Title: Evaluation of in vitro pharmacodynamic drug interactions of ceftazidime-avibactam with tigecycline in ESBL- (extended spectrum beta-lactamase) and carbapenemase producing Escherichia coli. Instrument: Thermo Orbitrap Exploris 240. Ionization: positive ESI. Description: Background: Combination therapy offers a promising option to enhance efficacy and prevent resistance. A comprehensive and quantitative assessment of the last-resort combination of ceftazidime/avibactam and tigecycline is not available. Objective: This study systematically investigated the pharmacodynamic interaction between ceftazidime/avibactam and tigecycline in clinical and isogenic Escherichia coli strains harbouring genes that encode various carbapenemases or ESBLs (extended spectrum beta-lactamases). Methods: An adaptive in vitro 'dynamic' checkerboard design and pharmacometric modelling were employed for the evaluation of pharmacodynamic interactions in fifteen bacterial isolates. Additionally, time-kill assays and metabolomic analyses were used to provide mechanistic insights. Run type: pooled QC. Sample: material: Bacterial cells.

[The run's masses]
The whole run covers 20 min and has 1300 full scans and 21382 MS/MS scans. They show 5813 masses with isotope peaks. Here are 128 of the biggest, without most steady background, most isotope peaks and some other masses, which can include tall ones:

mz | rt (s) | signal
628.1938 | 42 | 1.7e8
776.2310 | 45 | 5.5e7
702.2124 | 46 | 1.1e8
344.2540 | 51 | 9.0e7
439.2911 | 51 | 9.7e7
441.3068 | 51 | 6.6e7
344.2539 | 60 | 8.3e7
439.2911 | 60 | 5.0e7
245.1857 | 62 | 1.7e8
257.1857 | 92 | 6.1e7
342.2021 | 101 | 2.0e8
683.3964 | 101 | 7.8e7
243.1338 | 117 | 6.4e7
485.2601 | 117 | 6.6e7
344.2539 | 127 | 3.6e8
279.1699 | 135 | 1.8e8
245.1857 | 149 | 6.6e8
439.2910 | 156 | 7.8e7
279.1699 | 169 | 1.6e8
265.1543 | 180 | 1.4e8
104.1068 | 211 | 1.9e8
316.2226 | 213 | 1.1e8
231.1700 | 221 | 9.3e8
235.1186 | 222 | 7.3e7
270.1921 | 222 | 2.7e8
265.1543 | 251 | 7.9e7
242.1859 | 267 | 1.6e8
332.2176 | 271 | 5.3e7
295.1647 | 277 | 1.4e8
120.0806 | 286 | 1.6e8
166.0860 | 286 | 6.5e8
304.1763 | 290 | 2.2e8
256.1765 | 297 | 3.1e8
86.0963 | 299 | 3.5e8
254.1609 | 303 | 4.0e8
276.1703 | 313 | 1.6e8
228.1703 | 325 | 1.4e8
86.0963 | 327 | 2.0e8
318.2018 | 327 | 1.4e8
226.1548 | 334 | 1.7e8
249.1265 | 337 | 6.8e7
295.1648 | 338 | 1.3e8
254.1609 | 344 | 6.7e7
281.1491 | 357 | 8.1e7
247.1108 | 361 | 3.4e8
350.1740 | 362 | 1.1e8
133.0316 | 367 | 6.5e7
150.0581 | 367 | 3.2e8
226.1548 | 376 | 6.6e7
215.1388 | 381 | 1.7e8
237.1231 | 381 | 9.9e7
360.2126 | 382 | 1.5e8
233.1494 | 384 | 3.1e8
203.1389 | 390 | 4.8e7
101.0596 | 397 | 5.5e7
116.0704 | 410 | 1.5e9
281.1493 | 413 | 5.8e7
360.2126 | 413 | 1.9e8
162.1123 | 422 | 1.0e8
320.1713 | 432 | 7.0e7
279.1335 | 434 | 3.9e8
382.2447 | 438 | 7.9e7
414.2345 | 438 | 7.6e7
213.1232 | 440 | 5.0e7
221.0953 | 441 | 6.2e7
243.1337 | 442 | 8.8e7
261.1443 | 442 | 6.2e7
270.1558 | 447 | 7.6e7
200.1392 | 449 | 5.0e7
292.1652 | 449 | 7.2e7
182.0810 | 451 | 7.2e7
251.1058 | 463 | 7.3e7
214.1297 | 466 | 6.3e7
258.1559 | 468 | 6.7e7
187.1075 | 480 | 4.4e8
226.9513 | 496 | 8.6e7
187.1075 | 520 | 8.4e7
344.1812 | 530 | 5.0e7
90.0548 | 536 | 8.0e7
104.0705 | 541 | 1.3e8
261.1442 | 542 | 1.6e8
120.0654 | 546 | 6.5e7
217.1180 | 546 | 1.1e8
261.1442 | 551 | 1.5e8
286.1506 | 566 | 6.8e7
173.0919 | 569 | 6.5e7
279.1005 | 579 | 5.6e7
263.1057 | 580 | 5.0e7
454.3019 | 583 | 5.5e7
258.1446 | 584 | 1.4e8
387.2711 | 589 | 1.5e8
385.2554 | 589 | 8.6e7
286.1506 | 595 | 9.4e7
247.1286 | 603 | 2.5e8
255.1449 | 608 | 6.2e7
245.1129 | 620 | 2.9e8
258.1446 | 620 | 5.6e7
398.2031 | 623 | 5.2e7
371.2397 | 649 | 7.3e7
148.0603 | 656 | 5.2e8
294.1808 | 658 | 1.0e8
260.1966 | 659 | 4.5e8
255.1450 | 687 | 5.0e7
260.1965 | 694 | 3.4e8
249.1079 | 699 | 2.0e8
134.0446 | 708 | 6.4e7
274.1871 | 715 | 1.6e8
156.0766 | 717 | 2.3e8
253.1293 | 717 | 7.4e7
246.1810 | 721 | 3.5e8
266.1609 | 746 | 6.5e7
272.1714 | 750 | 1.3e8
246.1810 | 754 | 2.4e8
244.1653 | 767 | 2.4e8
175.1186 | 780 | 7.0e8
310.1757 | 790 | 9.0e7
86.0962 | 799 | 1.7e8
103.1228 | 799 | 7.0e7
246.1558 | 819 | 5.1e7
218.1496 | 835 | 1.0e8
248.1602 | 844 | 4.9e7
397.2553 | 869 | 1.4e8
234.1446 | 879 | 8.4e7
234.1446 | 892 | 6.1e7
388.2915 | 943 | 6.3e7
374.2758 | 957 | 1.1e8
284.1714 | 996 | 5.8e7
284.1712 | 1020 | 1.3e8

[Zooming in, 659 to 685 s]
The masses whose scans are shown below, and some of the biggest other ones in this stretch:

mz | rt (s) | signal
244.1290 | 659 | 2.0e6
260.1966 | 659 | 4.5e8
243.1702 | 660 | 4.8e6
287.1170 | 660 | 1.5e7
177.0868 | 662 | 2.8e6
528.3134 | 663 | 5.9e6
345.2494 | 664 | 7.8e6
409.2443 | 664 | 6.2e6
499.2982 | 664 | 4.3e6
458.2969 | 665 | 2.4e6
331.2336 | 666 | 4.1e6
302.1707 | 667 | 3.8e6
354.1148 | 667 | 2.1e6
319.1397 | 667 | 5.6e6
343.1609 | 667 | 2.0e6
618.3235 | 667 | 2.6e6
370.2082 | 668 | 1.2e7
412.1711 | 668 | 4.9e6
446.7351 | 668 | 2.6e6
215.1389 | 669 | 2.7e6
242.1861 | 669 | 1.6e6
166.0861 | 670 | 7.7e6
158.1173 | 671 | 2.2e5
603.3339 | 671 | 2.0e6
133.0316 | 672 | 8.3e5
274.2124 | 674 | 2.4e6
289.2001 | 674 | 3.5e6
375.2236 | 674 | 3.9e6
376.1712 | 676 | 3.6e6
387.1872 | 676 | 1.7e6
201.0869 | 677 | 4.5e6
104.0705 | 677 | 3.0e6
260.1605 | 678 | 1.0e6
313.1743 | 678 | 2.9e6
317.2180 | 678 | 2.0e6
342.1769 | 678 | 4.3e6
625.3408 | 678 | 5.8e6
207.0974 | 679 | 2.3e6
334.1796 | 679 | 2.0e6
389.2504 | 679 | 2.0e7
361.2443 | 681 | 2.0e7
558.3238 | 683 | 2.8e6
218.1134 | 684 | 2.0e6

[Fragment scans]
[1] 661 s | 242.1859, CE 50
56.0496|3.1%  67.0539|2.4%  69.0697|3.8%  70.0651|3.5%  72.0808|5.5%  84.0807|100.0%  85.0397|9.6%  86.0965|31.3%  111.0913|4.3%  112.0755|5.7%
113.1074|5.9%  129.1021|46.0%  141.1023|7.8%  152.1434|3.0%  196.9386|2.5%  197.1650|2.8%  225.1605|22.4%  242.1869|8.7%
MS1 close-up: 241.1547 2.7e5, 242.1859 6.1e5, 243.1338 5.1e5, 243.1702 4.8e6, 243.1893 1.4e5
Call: Likely formula C12H23N3O2 ([M+H]+, ion C12H24N3O2+). Confidence 0.77.
Peaks: m/z 242.1869 C12H24N3O2+ (precursor); m/z 225.1605 C12H21N2O2+; m/z 141.1023 C7H13N2O+; m/z 129.1021 C6H13N2O+; m/z 113.1074 C6H13N2+; m/z 112.0755 C6H10NO+; m/z 111.0913 C6H11N2+; m/z 86.0965 C5H12N+; m/z 85.0397 C3H5N2O+; m/z 84.0807 C5H10N+; m/z 72.0808 C4H10N+
Candidates for C12H23N3O2 [M+H]+, with the chance of each: 3-(4-aminobutyl)-6-(2-methylpropyl)piperazine-2,5-dione, CC(C)CC1NC(=O)C(CCCCN)NC1=O (0.24); 3-(4-aminobutyl)-6-[(2S)-butan-2-yl]piperazine-2,5-dione, CCC(C)C1NC(=O)C(CCCCN)NC1=O (in silico) (0.04); not listed (0.72)

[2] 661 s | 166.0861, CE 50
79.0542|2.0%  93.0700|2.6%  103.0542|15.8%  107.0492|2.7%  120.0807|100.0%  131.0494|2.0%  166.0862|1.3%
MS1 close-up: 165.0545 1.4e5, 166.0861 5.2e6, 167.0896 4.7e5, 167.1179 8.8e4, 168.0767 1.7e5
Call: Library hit: Phenylalanine; C9H11NO2; [M+H]+; C(N)(Cc1ccccc1)C(=O)O. Isomers are not excluded.
Peaks: m/z 166.0862 C9H12NO2+ (precursor); m/z 131.0494 C9H7O+; m/z 120.0807 C8H10N+; m/z 107.0492 C7H7O+; m/z 103.0542 C8H7+; m/z 93.0700 C7H9+; m/z 79.0542 C6H7+

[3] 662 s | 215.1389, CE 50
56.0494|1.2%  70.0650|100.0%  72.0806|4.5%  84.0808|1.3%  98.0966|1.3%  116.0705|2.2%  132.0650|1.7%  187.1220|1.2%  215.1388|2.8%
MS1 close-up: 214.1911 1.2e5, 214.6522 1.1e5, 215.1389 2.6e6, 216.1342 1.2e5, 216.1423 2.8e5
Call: Ion formula C10H19N2O3+; adduct and structure open. Confidence 1.00. Class: Carboxylic acids and derivatives. May be an in-source fragment.
Peaks: m/z 215.1388 C10H19N2O3+ (precursor); m/z 72.0806 C4H10N+; m/z 70.0650 C4H8N+

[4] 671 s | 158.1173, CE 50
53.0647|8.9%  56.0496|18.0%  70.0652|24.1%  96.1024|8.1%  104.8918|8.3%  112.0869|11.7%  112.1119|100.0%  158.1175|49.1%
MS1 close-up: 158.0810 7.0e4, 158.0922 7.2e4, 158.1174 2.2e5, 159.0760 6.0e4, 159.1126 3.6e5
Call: Losses from the precursor: CH2O2 to 112.1119. Small ions: 112.1119 C7H14N+, 112.0869 C5H10N3+, 70.0652 C4H8N+, 56.0496 C3H6N+. Possible markers: 70.0652 (proline immonium).

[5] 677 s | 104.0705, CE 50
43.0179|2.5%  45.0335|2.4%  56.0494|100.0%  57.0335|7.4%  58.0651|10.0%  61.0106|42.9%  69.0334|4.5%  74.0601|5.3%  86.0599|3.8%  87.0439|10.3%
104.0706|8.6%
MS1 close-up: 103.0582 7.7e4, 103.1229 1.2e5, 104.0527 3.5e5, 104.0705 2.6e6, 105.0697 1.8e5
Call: Likely formula C4H9NO2 ([M+H]+, ion C4H10NO2+). Confidence 0.86.
Peaks: m/z 104.0706 C4H10NO2+ (precursor); m/z 87.0439 C4H7O2+; m/z 74.0601 C3H8NO+; m/z 69.0334 C4H5O+; m/z 58.0651 C3H8N+; m/z 57.0335 C3H5O+; m/z 56.0494 C3H6N+
Candidates for C4H9NO2 [M+H]+, with the chance of each: (3-aminooxetan-3-yl)methanol, NC1(CO)COC1 (0.11); not listed (0.89)

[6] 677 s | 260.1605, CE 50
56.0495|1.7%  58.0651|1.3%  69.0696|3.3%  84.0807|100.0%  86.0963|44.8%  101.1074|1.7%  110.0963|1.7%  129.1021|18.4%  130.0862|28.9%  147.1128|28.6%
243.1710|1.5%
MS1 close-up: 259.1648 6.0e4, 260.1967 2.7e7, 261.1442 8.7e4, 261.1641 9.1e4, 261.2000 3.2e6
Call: Likely formula C11H21N3O4 ([M+H]+, ion C11H22N3O4+). Confidence 0.85. The spectrum may be mixed.
Peaks: m/z 147.1128 C6H15N2O2+; m/z 130.0862 C6H12NO2+; m/z 129.1021 C6H13N2O+; m/z 86.0963 C5H12N+; m/z 84.0807 C5H10N+

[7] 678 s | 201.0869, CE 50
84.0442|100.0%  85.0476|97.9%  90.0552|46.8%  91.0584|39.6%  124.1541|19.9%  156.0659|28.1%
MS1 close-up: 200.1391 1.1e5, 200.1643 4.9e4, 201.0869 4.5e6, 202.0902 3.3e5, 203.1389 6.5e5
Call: Ion formula probably C8H13N2O4+. Confidence 0.90.
Peaks: m/z 156.0659 C7H10NO3+; m/z 90.0552 C3H8NO2+; m/z 84.0442 C4H6NO+
Candidates, with the chance of each: r-glutamyl alanine, CC(NC(=O)C(N)CCC(=O)O)C(=O)O as [M+H-H2O]+ (0.05); 2-[[(2S)-5-oxopyrrolidine-2-carbonyl]amino]propanoic acid, CC(NC(=O)C1CCC(=O)N1)C(=O)O as [M+H]+ (0.05); not listed (0.90)

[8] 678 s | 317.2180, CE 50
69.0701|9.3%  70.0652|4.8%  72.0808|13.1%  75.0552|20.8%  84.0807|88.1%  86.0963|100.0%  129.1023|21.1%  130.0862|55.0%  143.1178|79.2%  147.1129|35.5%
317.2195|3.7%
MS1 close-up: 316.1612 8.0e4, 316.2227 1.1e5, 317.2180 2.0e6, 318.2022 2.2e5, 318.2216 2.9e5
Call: [M+H]+ of C14H28N4O4; a weak lead is glycylisoleucyllysine, CCC(C)C(NC(=O)CN)C(=O)NC(CCCCN)C(=O)O or something close to it. Confidence 0.51. Class: Polypeptides.
Peaks: m/z 317.2195 C14H29N4O4+ (precursor); m/z 147.1129 C6H15N2O2+; m/z 143.1178 C7H15N2O+; m/z 130.0862 C6H12NO2+; m/z 129.1023 C6H13N2O+; m/z 86.0963 C5H12N+; m/z 84.0807 C5H10N+; m/z 75.0552 C2H7N2O+; m/z 72.0808 C4H10N+; m/z 70.0652 C4H8N+; m/z 69.0701 C5H9+
Candidates for C14H28N4O4 [M+H]+, with the chance of each: glycylisoleucyllysine, CCC(C)C(NC(=O)CN)C(=O)NC(CCCCN)C(=O)O (0.09); glycylleucyllysine, CC(C)CC(NC(=O)CN)C(=O)NC(CCCCN)C(=O)O (0.04); not listed (0.87)

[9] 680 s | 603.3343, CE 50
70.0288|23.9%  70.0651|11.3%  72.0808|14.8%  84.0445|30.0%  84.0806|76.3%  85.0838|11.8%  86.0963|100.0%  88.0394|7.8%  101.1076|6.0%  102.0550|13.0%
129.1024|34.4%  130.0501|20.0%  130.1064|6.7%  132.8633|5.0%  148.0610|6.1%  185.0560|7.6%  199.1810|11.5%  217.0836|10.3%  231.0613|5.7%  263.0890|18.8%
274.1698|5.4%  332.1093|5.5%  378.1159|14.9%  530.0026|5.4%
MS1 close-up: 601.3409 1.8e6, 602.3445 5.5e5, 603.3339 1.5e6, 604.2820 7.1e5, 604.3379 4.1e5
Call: Likely formula C26H46N6O10 ([M+H]+, ion C26H47N6O10+). Confidence 0.80.
Peaks: m/z 332.1093 C12H18N3O8+; m/z 263.0890 C10H11N6O3+; m/z 217.0836 C9H9N6O+; m/z 199.1810 C11H23N2O+; m/z 130.0501 C5H8NO3+; m/z 129.1024 C6H13N2O+; m/z 102.0550 C4H8NO2+; m/z 101.1076 C5H13N2+; m/z 88.0394 C3H6NO2+; m/z 86.0963 C5H12N+; m/z 84.0806 C5H10N+; m/z 84.0445 C4H6NO+; m/z 72.0808 C4H10N+; m/z 70.0651 C4H8N+; m/z 70.0288 C3H4NO+

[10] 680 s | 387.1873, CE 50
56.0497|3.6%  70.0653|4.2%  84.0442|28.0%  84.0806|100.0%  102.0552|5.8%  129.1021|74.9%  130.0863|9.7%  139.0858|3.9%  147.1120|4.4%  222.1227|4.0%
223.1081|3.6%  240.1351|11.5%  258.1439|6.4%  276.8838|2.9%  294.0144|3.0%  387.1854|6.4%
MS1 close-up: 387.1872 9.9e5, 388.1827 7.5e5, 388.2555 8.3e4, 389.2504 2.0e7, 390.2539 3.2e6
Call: Likely formula C16H28N4O8 ([M+H-H2O]+, ion C16H27N4O7+). Confidence 0.91.
Peaks: m/z 387.1854 C16H27N4O7+ (precursor); m/z 258.1439 C11H20N3O4+; m/z 240.1351 C13H20O4+•; m/z 222.1227 C11H16N3O2+; m/z 147.1120 C6H15N2O2+; m/z 130.0863 C6H12NO2+; m/z 129.1021 C6H13N2O+; m/z 102.0552 C4H8NO2+; m/z 84.0806 C5H10N+; m/z 84.0442 C4H6NO+; m/z 70.0653 C4H8N+
Candidates, with the chance of each: NCCCCC(NC(=O)C1CCC(=O)N1)C(=O)NC(CCC(=O)O)C(=O)O as [M+H]+ (in silico) (0.07); PyroGlu-Glu-Lys, NCCCCC(NC(=O)C(CCC(=O)O)NC(=O)C1CCC(=O)N1)C(=O)O as [M+H]+ (0.04); Glu-Lys-Glu, NCCCCC(NC(=O)C(N)CCC(=O)O)C(=O)NC(CCC(=O)O)C(=O)O as [M+H-H2O]+ (0.03); not listed (0.86)

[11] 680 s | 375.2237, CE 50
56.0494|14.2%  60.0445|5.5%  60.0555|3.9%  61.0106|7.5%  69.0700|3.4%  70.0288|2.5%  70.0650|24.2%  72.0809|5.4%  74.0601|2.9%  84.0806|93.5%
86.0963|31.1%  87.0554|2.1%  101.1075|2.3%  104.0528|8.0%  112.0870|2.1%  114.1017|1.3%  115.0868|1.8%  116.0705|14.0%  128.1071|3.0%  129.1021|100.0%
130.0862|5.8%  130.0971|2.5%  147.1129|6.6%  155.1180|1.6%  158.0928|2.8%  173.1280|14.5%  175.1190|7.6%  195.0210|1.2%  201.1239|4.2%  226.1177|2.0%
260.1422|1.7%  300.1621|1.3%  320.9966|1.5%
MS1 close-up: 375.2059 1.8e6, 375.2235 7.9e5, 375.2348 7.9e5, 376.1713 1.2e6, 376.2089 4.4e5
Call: Likely formula C16H30N4O6 ([M+H]+, ion C16H31N4O6+). This scan alone may not settle the call. Confidence 0.92. The spectrum may be mixed.
Peaks: m/z 201.1239 C9H17N2O3+; m/z 175.1190 C6H15N4O2+; m/z 173.1280 C8H17N2O2+; m/z 147.1129 C6H15N2O2+; m/z 130.0862 C6H12NO2+; m/z 129.1021 C6H13N2O+; m/z 116.0705 C5H10NO2+; m/z 86.0963 C5H12N+; m/z 84.0806 C5H10N+; m/z 72.0809 C4H10N+; m/z 70.0650 C4H8N+; m/z 60.0445 C2H6NO+; m/z 56.0494 C3H6N+

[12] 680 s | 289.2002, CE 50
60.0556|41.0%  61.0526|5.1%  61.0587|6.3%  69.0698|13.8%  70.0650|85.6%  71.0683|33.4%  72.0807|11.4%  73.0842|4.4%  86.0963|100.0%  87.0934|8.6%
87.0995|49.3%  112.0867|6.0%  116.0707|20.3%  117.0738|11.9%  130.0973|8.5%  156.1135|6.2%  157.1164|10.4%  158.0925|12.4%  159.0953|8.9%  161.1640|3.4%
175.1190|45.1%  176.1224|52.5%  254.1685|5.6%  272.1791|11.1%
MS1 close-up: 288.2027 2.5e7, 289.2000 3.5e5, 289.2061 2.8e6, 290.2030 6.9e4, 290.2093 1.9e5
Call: Small ions: 158.0925 C6H12N3O2+, 156.1135 C7H14N3O+, 130.0973 C5H12N3O+, 112.0867 C5H10N3+, 86.0963 C5H12N+, 72.0807 C4H10N+, 70.0650 C4H8N+, 69.0698 C5H9+. Possible markers: 86.0963 (leucine or isoleucine immonium), 70.0650 (proline immonium). The spectrum may be mixed.

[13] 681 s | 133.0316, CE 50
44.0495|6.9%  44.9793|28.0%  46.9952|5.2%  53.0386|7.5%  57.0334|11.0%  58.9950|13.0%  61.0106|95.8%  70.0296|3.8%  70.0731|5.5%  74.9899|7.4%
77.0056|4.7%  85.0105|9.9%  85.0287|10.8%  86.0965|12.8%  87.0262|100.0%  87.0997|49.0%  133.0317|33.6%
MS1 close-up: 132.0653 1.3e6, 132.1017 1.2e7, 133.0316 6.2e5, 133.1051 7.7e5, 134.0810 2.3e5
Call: Losses from the precursor: CH2O2 to 87.0262. Small ions: 85.0287 C4H5O2+, 57.0334 C3H5O+, 53.0386 C4H5+. The spectrum may be mixed.

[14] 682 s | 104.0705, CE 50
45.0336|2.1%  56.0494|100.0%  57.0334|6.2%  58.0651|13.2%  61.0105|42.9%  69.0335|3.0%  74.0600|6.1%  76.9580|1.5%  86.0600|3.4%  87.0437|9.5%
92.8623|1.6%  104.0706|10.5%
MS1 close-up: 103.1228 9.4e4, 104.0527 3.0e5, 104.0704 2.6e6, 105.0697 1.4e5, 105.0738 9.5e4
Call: Likely formula C4H9NO2 ([M+H]+, ion C4H10NO2+). Confidence 0.86.
Peaks: m/z 104.0706 C4H10NO2+ (precursor); m/z 87.0437 C4H7O2+; m/z 74.0600 C3H8NO+; m/z 58.0651 C3H8N+; m/z 57.0334 C3H5O+; m/z 56.0494 C3H6N+
Candidates for C4H9NO2 [M+H]+, with the chance of each: (3-aminooxetan-3-yl)methanol, NC1(CO)COC1 (0.11); not listed (0.89)

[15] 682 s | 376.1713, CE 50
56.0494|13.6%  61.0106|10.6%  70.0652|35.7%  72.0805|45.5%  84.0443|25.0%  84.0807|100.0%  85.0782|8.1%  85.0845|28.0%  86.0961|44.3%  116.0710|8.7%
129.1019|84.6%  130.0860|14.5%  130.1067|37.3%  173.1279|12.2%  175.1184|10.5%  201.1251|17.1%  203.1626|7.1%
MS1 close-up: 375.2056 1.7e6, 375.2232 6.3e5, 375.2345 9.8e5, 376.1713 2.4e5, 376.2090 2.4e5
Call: Likely formula C15H25N3O8 ([M+H]+, ion C15H26N3O8+). Confidence 0.86. The spectrum may be mixed.
Peaks: m/z 201.1251 C12H15N3+•; m/z 173.1279 C8H17N2O2+; m/z 130.0860 C6H12NO2+; m/z 129.1019 C6H13N2O+; m/z 116.0710 C5H10NO2+; m/z 86.0961 C5H12N+; m/z 84.0807 C5H10N+; m/z 84.0443 C4H6NO+; m/z 72.0805 C4H10N+; m/z 70.0652 C4H8N+; m/z 56.0494 C3H6N+

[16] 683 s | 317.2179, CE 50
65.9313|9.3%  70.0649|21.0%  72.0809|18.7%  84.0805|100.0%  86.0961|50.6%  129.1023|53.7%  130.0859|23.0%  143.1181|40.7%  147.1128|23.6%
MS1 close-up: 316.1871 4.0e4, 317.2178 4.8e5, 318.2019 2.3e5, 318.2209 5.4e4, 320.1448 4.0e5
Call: [M+H]+ of C14H28N4O4; a weak lead is glycylisoleucyllysine, CCC(C)C(NC(=O)CN)C(=O)NC(CCCCN)C(=O)O or something close to it. Confidence 0.51. Class: Polypeptides.
Peaks: m/z 147.1128 C6H15N2O2+; m/z 143.1181 C7H15N2O+; m/z 130.0859 C6H12NO2+; m/z 129.1023 C6H13N2O+; m/z 86.0961 C5H12N+; m/z 84.0805 C5H10N+; m/z 72.0809 C4H10N+; m/z 70.0649 C4H8N+
Candidates for C14H28N4O4 [M+H]+, with the chance of each: glycylisoleucyllysine, CCC(C)C(NC(=O)CN)C(=O)NC(CCCCN)C(=O)O (0.09); glycylleucyllysine, CC(C)CC(NC(=O)CN)C(=O)NC(CCCCN)C(=O)O (0.04); not listed (0.87)

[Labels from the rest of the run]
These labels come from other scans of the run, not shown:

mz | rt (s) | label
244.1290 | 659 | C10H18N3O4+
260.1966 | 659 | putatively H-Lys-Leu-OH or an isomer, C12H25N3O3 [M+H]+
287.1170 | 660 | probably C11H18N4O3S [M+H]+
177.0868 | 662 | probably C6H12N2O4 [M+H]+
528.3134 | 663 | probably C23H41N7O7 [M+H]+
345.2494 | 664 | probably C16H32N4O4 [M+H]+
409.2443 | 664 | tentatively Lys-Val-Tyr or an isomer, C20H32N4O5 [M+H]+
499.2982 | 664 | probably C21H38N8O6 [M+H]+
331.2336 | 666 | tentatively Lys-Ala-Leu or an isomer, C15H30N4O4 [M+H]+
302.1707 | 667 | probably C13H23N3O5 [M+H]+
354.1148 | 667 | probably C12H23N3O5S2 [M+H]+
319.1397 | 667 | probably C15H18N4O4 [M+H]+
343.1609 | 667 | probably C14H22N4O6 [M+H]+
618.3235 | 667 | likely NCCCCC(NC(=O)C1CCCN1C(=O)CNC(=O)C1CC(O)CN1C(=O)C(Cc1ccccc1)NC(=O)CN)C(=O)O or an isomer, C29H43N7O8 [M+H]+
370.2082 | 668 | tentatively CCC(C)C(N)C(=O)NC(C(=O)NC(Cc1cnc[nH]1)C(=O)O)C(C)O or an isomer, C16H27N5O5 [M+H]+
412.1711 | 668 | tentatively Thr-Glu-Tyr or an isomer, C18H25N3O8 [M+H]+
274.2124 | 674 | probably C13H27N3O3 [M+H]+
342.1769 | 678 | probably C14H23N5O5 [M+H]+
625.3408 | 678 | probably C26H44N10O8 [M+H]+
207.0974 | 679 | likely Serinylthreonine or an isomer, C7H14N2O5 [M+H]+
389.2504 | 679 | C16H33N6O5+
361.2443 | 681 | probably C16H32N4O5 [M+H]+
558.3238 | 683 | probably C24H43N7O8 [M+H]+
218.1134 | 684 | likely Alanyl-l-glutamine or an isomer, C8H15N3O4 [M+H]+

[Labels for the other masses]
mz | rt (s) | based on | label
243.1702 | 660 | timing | probably [M+H-NH3]+ of the molecule that gives 260.1966 (putatively H-Lys-Leu-OH or an isomer)
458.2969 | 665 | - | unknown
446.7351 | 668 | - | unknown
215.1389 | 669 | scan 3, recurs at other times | C10H19N2O3+ (perhaps background, or a peak's tail)
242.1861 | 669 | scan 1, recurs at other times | probably C12H23N3O2 [M+H]+ (perhaps background, or a peak's tail)
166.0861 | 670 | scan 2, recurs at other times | putatively Phenylalanine, C9H11NO2 [M+H]+ (perhaps background, or a peak's tail)
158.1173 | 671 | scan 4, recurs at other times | unknown (perhaps background, or a peak's tail)
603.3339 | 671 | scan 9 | probably C26H46N6O10 [M+H]+
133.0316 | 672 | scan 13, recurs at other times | unknown (perhaps background, or a peak's tail)
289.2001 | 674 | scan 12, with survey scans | probably an isotope peak of 288.2027
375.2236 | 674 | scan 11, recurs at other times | probably C16H30N4O6 [M+H]+ (the spectrum may be mixed) (perhaps background, or a peak's tail)
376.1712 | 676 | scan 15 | probably C15H25N3O8 [M+H]+ (the spectrum may be mixed)
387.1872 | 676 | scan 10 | probably C16H28N4O8 [M+H-H2O]+
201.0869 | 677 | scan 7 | tentatively C8H13N2O4+
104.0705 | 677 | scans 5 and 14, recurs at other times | probably C4H9NO2 [M+H]+ (perhaps background, or a peak's tail)
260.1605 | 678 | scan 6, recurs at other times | probably C11H21N3O4 [M+H]+ (the spectrum may be mixed) (perhaps background, or a peak's tail)
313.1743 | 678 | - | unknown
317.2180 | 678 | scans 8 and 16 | tentatively glycylisoleucyllysine or an isomer, C14H28N4O4 [M+H]+
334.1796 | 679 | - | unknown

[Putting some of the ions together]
- At 659 s, 2 masses probably come from one molecule, putatively H-Lys-Leu-OH or an isomer (C12H25N3O3): 260.1966 [M+H]+ and 243.1702 [M+H-NH3]+.